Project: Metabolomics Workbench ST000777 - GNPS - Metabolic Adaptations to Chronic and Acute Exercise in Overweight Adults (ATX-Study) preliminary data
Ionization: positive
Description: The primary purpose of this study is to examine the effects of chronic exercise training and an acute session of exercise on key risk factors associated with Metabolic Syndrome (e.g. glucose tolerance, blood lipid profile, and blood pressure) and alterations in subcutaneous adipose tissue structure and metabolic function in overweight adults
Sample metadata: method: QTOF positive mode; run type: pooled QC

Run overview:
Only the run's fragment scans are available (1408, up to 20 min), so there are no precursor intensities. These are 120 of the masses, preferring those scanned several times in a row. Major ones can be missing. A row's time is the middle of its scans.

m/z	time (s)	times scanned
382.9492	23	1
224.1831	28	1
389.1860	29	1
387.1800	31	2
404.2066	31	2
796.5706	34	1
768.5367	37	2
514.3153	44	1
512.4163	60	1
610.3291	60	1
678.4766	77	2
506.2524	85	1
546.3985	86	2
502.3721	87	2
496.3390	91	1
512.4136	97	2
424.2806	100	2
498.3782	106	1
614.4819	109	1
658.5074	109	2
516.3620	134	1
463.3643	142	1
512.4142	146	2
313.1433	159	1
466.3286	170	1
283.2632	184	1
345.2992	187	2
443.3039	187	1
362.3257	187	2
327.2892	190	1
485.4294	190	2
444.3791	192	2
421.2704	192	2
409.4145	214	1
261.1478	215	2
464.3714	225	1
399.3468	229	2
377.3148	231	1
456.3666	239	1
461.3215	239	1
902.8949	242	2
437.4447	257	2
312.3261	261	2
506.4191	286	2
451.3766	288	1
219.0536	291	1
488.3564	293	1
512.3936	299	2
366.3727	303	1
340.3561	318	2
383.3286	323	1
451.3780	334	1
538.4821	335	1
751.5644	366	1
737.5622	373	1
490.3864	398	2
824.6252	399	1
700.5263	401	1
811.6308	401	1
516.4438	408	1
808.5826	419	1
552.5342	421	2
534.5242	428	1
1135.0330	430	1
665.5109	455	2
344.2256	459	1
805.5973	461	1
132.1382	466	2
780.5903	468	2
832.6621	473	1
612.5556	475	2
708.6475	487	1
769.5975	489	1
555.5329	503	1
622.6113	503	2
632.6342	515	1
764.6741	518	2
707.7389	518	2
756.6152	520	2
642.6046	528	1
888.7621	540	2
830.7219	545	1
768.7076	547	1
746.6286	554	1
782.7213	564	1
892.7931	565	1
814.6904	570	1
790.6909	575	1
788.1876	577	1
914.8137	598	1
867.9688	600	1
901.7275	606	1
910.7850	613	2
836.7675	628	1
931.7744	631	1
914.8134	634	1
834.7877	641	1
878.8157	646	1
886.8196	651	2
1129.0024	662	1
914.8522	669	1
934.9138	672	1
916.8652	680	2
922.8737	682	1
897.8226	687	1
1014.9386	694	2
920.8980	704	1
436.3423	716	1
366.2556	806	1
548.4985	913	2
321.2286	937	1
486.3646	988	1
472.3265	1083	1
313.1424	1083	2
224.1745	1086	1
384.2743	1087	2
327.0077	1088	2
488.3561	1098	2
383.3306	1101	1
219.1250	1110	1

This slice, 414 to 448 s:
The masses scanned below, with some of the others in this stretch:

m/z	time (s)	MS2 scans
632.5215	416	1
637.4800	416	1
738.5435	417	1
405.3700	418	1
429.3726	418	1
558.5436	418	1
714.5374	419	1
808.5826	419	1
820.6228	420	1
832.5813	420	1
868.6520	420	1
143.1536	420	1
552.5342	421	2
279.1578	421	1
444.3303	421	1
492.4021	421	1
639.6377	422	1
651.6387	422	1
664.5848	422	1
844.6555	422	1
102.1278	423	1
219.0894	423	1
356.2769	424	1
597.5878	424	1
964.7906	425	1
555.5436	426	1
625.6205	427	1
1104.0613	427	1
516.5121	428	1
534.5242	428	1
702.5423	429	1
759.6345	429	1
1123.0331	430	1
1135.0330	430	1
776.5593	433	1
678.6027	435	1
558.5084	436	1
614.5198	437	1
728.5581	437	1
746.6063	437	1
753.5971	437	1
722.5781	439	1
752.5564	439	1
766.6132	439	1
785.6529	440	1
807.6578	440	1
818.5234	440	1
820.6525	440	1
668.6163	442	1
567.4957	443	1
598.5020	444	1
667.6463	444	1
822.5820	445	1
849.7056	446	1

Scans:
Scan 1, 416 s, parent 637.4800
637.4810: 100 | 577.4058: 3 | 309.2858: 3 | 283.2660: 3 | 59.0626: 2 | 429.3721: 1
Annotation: Composition C39H66NaO5+; not identified further. This ion alone may not settle the call.

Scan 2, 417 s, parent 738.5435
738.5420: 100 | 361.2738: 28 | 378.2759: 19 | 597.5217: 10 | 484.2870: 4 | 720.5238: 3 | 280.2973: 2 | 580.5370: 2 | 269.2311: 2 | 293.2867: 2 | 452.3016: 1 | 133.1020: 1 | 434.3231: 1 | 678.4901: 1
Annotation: Likely formula C42H76NO7P ([M+H]+, ion C42H77NO7P+). Likely class: Glycerophospholipids.
Peak formulas, by exact mass: 738.5420: C42H77NO7P+ precursor; 597.5217: C40H69O3+ loss of C2H8NO4P; 378.2759: C19H41NO4P+; 361.2738: C23H37O3+; 133.1020: C10H13+

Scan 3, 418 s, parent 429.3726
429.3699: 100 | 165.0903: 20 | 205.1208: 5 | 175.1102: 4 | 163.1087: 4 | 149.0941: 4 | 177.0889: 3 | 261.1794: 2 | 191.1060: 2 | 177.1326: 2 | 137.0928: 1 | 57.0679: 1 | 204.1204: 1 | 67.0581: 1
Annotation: Best ion formula, uncertain: C29H49O2+. This scan alone may not settle the call.

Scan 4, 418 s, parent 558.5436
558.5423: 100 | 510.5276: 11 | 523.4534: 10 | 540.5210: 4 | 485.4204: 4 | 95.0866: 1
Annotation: Best ion formula, uncertain: C34H72NO4+.

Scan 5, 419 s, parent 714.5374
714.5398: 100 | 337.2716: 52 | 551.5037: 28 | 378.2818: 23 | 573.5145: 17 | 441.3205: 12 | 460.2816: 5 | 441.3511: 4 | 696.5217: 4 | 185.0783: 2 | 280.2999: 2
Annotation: Composition C40H77NO7P+; not identified further. Likely class: Glycerophospholipids.
Peak formulas, by exact mass: 714.5398: C40H77NO7P+ precursor; 551.5037: C35H67O4+ loss of C5H10NO3P; 460.2816: C23H43NO6P+; 441.3511: C26H50O3P+; 378.2818: C26H36NO+

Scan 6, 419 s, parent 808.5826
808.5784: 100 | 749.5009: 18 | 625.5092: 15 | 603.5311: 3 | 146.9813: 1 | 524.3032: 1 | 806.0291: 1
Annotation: Best ion formula, uncertain: C44H84NNaO8P+.

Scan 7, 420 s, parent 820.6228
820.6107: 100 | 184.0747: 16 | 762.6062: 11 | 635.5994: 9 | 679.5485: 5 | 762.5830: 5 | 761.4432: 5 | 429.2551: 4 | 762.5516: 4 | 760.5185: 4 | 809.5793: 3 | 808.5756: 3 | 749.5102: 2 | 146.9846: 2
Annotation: Likely the lipid PC O-40:6 (C48H86NO7P, [M+H]+). This scan alone may not settle the call.
Peak formulas, by exact mass: 762.5830: C45H81NO6P+ loss of C3H6O; 762.5516: C45H79O7P+•; 635.5994: C41H79O4+ loss of C7H8NO3P; 429.2551: C26H38O3P+; 146.9846: C4H4O4P+

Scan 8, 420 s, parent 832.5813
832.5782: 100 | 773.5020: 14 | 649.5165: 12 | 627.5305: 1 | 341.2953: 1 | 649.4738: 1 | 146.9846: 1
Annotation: Best ion formula, uncertain: C46H84NNaO8P+.

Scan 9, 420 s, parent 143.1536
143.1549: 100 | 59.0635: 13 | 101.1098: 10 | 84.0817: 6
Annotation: Likely formula C8H18N2 ([M+H]+, ion C8H19N2+).

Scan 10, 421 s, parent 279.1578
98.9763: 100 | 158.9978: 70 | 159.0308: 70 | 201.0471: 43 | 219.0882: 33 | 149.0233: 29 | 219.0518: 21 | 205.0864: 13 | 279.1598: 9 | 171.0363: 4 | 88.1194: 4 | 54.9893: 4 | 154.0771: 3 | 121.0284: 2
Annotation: Probably not a sample metabolite as such: calcium adduct ion, CaC10H27N2O4+.

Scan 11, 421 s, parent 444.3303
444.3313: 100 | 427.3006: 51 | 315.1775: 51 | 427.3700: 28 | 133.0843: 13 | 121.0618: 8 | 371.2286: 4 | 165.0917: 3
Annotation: Best ion formula, uncertain: C24H46NO6+. The call may need more than this one scan.

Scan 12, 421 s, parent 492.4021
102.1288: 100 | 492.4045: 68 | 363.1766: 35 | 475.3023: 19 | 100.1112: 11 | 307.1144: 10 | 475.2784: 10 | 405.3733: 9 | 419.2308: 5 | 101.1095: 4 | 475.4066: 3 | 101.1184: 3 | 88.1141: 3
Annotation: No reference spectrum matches. No formula scored well. Low-mass fragments fit 102.1288 C6H16N+, 100.1112 C6H14N+.

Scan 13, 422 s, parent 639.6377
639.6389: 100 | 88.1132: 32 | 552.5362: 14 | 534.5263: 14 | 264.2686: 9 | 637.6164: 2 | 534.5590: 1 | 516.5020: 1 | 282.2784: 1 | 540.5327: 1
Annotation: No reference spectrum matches. Tentative formulas, best first: C40H83N2O3+, score 0.57. The first would be C40H82N2O3 as [M+H]+. Under C40H83N2O3+: assigned product ions: 552.5362 C35H70NO3+, 534.5590 C36H72NO+, 264.2686 C18H34N+, 88.1132 C5H14N+.

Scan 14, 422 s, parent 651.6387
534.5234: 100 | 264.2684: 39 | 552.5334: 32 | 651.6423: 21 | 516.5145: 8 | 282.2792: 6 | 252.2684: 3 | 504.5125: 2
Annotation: Lipid Cer 41:2;O2 (C41H79NO3, [M+NH4]+); chains and positions are not fixed.
Peak formulas, by exact mass: 651.6423: C41H83N2O3+ precursor; 552.5334: C35H70NO3+ loss of C6H13N; 534.5234: C35H68NO2+ loss of C6H15NO; 282.2792: C18H36NO+; 264.2684: C18H34N+

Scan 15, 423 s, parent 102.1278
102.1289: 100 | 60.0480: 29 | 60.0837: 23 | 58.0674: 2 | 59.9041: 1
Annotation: Best ion formula, uncertain: C6H16N+.

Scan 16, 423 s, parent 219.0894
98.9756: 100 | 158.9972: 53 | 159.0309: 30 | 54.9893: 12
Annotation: Reads as metal adduct ion.

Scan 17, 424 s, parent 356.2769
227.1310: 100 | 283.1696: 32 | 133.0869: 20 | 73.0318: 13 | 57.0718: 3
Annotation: Best ion formula, uncertain: C20H38NO4+. This scan alone may not settle the call. Much of the strong signal is not assigned to this ion.

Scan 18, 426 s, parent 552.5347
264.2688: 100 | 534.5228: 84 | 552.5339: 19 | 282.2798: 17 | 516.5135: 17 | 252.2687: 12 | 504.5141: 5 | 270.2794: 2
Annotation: The fragments point to ceramide: Cer 18:1;O2/17:0, C35H69NO3, [M+H]+. Double-bond positions are not determined.
Peak formulas, by exact mass: 552.5339: C35H70NO3+ precursor; 534.5228: C35H68NO2+ loss of H2O; 516.5135: C35H66NO+ loss of 2 H2O; 504.5141: C34H66NO+ loss of CH4O2; 282.2798: C18H36NO+; 264.2688: C18H34N+; 252.2687: C17H34N+

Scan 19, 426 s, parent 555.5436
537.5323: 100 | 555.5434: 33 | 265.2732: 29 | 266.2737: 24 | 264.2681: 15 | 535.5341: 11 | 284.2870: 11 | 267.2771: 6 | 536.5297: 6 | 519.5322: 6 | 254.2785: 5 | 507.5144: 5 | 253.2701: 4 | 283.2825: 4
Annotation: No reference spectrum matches. Tentative formulas, best first: C34H71N2O3+, score 0.90. The first would be C34H70N2O3 as [M+H]+. Under C34H71N2O3+: fragment formulas: 537.5323 C34H69N2O2+, 264.2681 C18H34N+. Mass differences fit H2O to 537.5323.

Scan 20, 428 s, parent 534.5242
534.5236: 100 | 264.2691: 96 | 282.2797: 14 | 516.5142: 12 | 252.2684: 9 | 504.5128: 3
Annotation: Composition C35H68NO2+; not identified further. Likely class: Sphingolipids.
Peak formulas, by exact mass: 534.5236: C35H68NO2+ precursor; 516.5142: C35H66NO+ loss of H2O; 282.2797: C18H36NO+; 264.2691: C18H34N+; 252.2684: C17H34N+

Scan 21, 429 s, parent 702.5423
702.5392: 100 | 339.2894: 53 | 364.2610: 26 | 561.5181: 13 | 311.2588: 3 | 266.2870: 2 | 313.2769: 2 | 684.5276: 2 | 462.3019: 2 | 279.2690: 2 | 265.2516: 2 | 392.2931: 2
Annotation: Likely formula C39H76NO7P ([M+H]+, ion C39H77NO7P+). Likely class: Glycerophospholipids.
Peak formulas, by exact mass: 702.5392: C39H77NO7P+ precursor; 462.3019: C23H45NO6P+; 364.2610: C18H39NO4P+; 339.2894: C21H39O3+; 311.2588: C19H35O3+

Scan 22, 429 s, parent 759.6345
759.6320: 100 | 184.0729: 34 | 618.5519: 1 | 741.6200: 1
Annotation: sphingomyelin; SM 38:1;O2; C43H87N2O6P; [M+H]+.
Peak formulas, by exact mass: 759.6320: C43H88N2O6P+ precursor; 184.0729: C5H15NO4P+

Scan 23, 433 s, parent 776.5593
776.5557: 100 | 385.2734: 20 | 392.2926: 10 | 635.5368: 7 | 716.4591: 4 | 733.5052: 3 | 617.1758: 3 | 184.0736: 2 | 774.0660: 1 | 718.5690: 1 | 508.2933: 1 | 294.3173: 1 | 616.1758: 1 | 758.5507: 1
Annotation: Composition C45H79NO7P+; not identified further. Likely class: Glycerophospholipids.
Peak formulas, by exact mass: 776.5557: C45H79NO7P+ precursor; 733.5052: C42H72NO7P+•; 294.3173: C20H40N+; 184.0736: C5H15NO4P+

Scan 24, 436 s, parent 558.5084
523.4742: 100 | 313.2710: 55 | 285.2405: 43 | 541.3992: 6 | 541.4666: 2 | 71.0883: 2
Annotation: Fragments are those of a diacylglycerol. Mass fits DG 14:0_16:0, C33H64O5, as [M+NH4]+.
Peak formulas, by exact mass: 523.4742: C33H63O4+ loss of H2O + NH3

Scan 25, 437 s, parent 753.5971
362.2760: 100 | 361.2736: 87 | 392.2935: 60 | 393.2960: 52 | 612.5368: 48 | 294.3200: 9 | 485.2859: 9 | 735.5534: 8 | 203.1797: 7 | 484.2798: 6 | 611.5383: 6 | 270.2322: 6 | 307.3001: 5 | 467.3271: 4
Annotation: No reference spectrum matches. Tentative formulas, best first: C43H81N2O8+, score 0.11.

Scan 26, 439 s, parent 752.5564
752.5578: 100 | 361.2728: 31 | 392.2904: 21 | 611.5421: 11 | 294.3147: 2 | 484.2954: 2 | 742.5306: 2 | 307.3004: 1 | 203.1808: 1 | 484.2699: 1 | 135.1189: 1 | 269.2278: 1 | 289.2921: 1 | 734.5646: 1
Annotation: Lipid PE O-38:5 (C43H78NO7P, [M+H]+); chains and positions are not fixed.
Peak formulas, by exact mass: 752.5578: C43H79NO7P+ precursor; 611.5421: C41H71O3+ loss of C2H8NO4P; 392.2904: C20H43NO4P+; 361.2728: C23H37O3+; 307.3004: C21H39O+; 294.3147: C20H40N+; 203.1808: C15H23+

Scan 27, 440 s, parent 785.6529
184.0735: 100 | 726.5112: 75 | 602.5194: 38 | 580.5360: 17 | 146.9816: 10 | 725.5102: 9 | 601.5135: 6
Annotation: Lipid SM 40:2;O2 (C45H89N2O6P, [M+H]+); chains and positions are not fixed.
Peak formulas, by exact mass: 184.0735: C5H15NO4P+

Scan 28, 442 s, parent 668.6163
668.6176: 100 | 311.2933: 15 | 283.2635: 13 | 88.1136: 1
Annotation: Best ion formula, uncertain: C41H82NO5+.
Peak formulas, by exact mass: 668.6176: C41H82NO5+ precursor; 311.2933: C20H39O2+; 283.2635: C18H35O2+

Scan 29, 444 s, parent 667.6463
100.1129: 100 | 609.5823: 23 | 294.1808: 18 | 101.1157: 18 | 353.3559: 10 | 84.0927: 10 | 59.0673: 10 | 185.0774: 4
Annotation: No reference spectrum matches. Tentative formulas, best first: C45H83N2O+, score 0.08. Low-mass fragments fit 100.1129 C6H14N+.

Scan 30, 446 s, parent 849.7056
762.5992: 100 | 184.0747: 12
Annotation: Composition C47H98N2O8P+; not identified further.
Peak formulas, by exact mass: 762.5992: C42H85NO8P+ loss of C5H13N

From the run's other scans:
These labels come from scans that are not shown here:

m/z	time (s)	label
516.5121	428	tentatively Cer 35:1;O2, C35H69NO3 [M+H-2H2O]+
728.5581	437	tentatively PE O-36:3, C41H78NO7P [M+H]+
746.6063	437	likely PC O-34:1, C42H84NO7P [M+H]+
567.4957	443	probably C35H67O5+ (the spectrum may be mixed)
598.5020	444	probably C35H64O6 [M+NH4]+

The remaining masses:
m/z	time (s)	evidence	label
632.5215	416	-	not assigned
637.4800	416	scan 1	probably C39H66NaO5+
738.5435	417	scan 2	probably C42H76NO7P [M+H]+
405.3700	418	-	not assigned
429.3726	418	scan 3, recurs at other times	tentatively C29H49O2+ (perhaps background, or a peak's tail)
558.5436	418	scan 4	tentatively C34H72NO4+
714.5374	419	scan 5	C40H77NO7P+
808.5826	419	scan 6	tentatively C44H84NNaO8P+
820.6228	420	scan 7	likely PC O-40:6, C48H86NO7P [M+H]+
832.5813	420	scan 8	tentatively C46H84NNaO8P+
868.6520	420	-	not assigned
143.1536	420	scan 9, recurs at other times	probably C8H18N2 [M+H]+ (perhaps background, or a peak's tail)
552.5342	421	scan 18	Cer 18:1;O2/17:0, C35H69NO3 [M+H]+
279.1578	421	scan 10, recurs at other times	probably a calcium adduct ion (perhaps background, or a peak's tail)
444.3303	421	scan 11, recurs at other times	tentatively C24H46NO6+ (perhaps background, or a peak's tail)
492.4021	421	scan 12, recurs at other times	not assigned (perhaps background, or a peak's tail)
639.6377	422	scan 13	not assigned
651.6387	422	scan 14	Cer 41:2;O2, C41H79NO3 [M+NH4]+
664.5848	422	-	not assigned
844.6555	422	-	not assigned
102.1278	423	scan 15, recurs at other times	tentatively C6H16N+ (perhaps background, or a peak's tail)
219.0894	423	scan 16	probably a metal adduct ion
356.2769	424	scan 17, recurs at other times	tentatively C20H38NO4+ (the spectrum may be mixed) (perhaps background, or a peak's tail)
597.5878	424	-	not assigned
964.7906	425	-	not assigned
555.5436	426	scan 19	not assigned
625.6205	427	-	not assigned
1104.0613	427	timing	probably [2M+H]+ of the molecule that gives 516.5121 (tentatively Cer 35:1;O2)
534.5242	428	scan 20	C35H68NO2+
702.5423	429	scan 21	probably C39H76NO7P [M+H]+
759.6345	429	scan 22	SM 38:1;O2, C43H87N2O6P [M+H]+
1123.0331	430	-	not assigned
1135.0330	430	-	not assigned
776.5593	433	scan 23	C45H79NO7P+
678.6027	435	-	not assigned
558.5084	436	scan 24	DG 14:0_16:0, C33H64O5 [M+NH4]+
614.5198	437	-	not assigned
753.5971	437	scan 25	not assigned
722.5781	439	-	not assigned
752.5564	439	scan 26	PE O-38:5, C43H78NO7P [M+H]+
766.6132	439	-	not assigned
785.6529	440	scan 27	SM 40:2;O2, C45H89N2O6P [M+H]+
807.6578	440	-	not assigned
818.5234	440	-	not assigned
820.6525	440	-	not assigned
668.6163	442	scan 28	tentatively C41H82NO5+
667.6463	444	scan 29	not assigned
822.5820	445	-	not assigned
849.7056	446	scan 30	C47H98N2O8P+

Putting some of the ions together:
- At 428 s, 2 masses probably come from one molecule, tentatively Cer 35:1;O2 (C35H69NO3): 516.5121 [M+H-2H2O]+ and 1104.0613 [2M+H]+.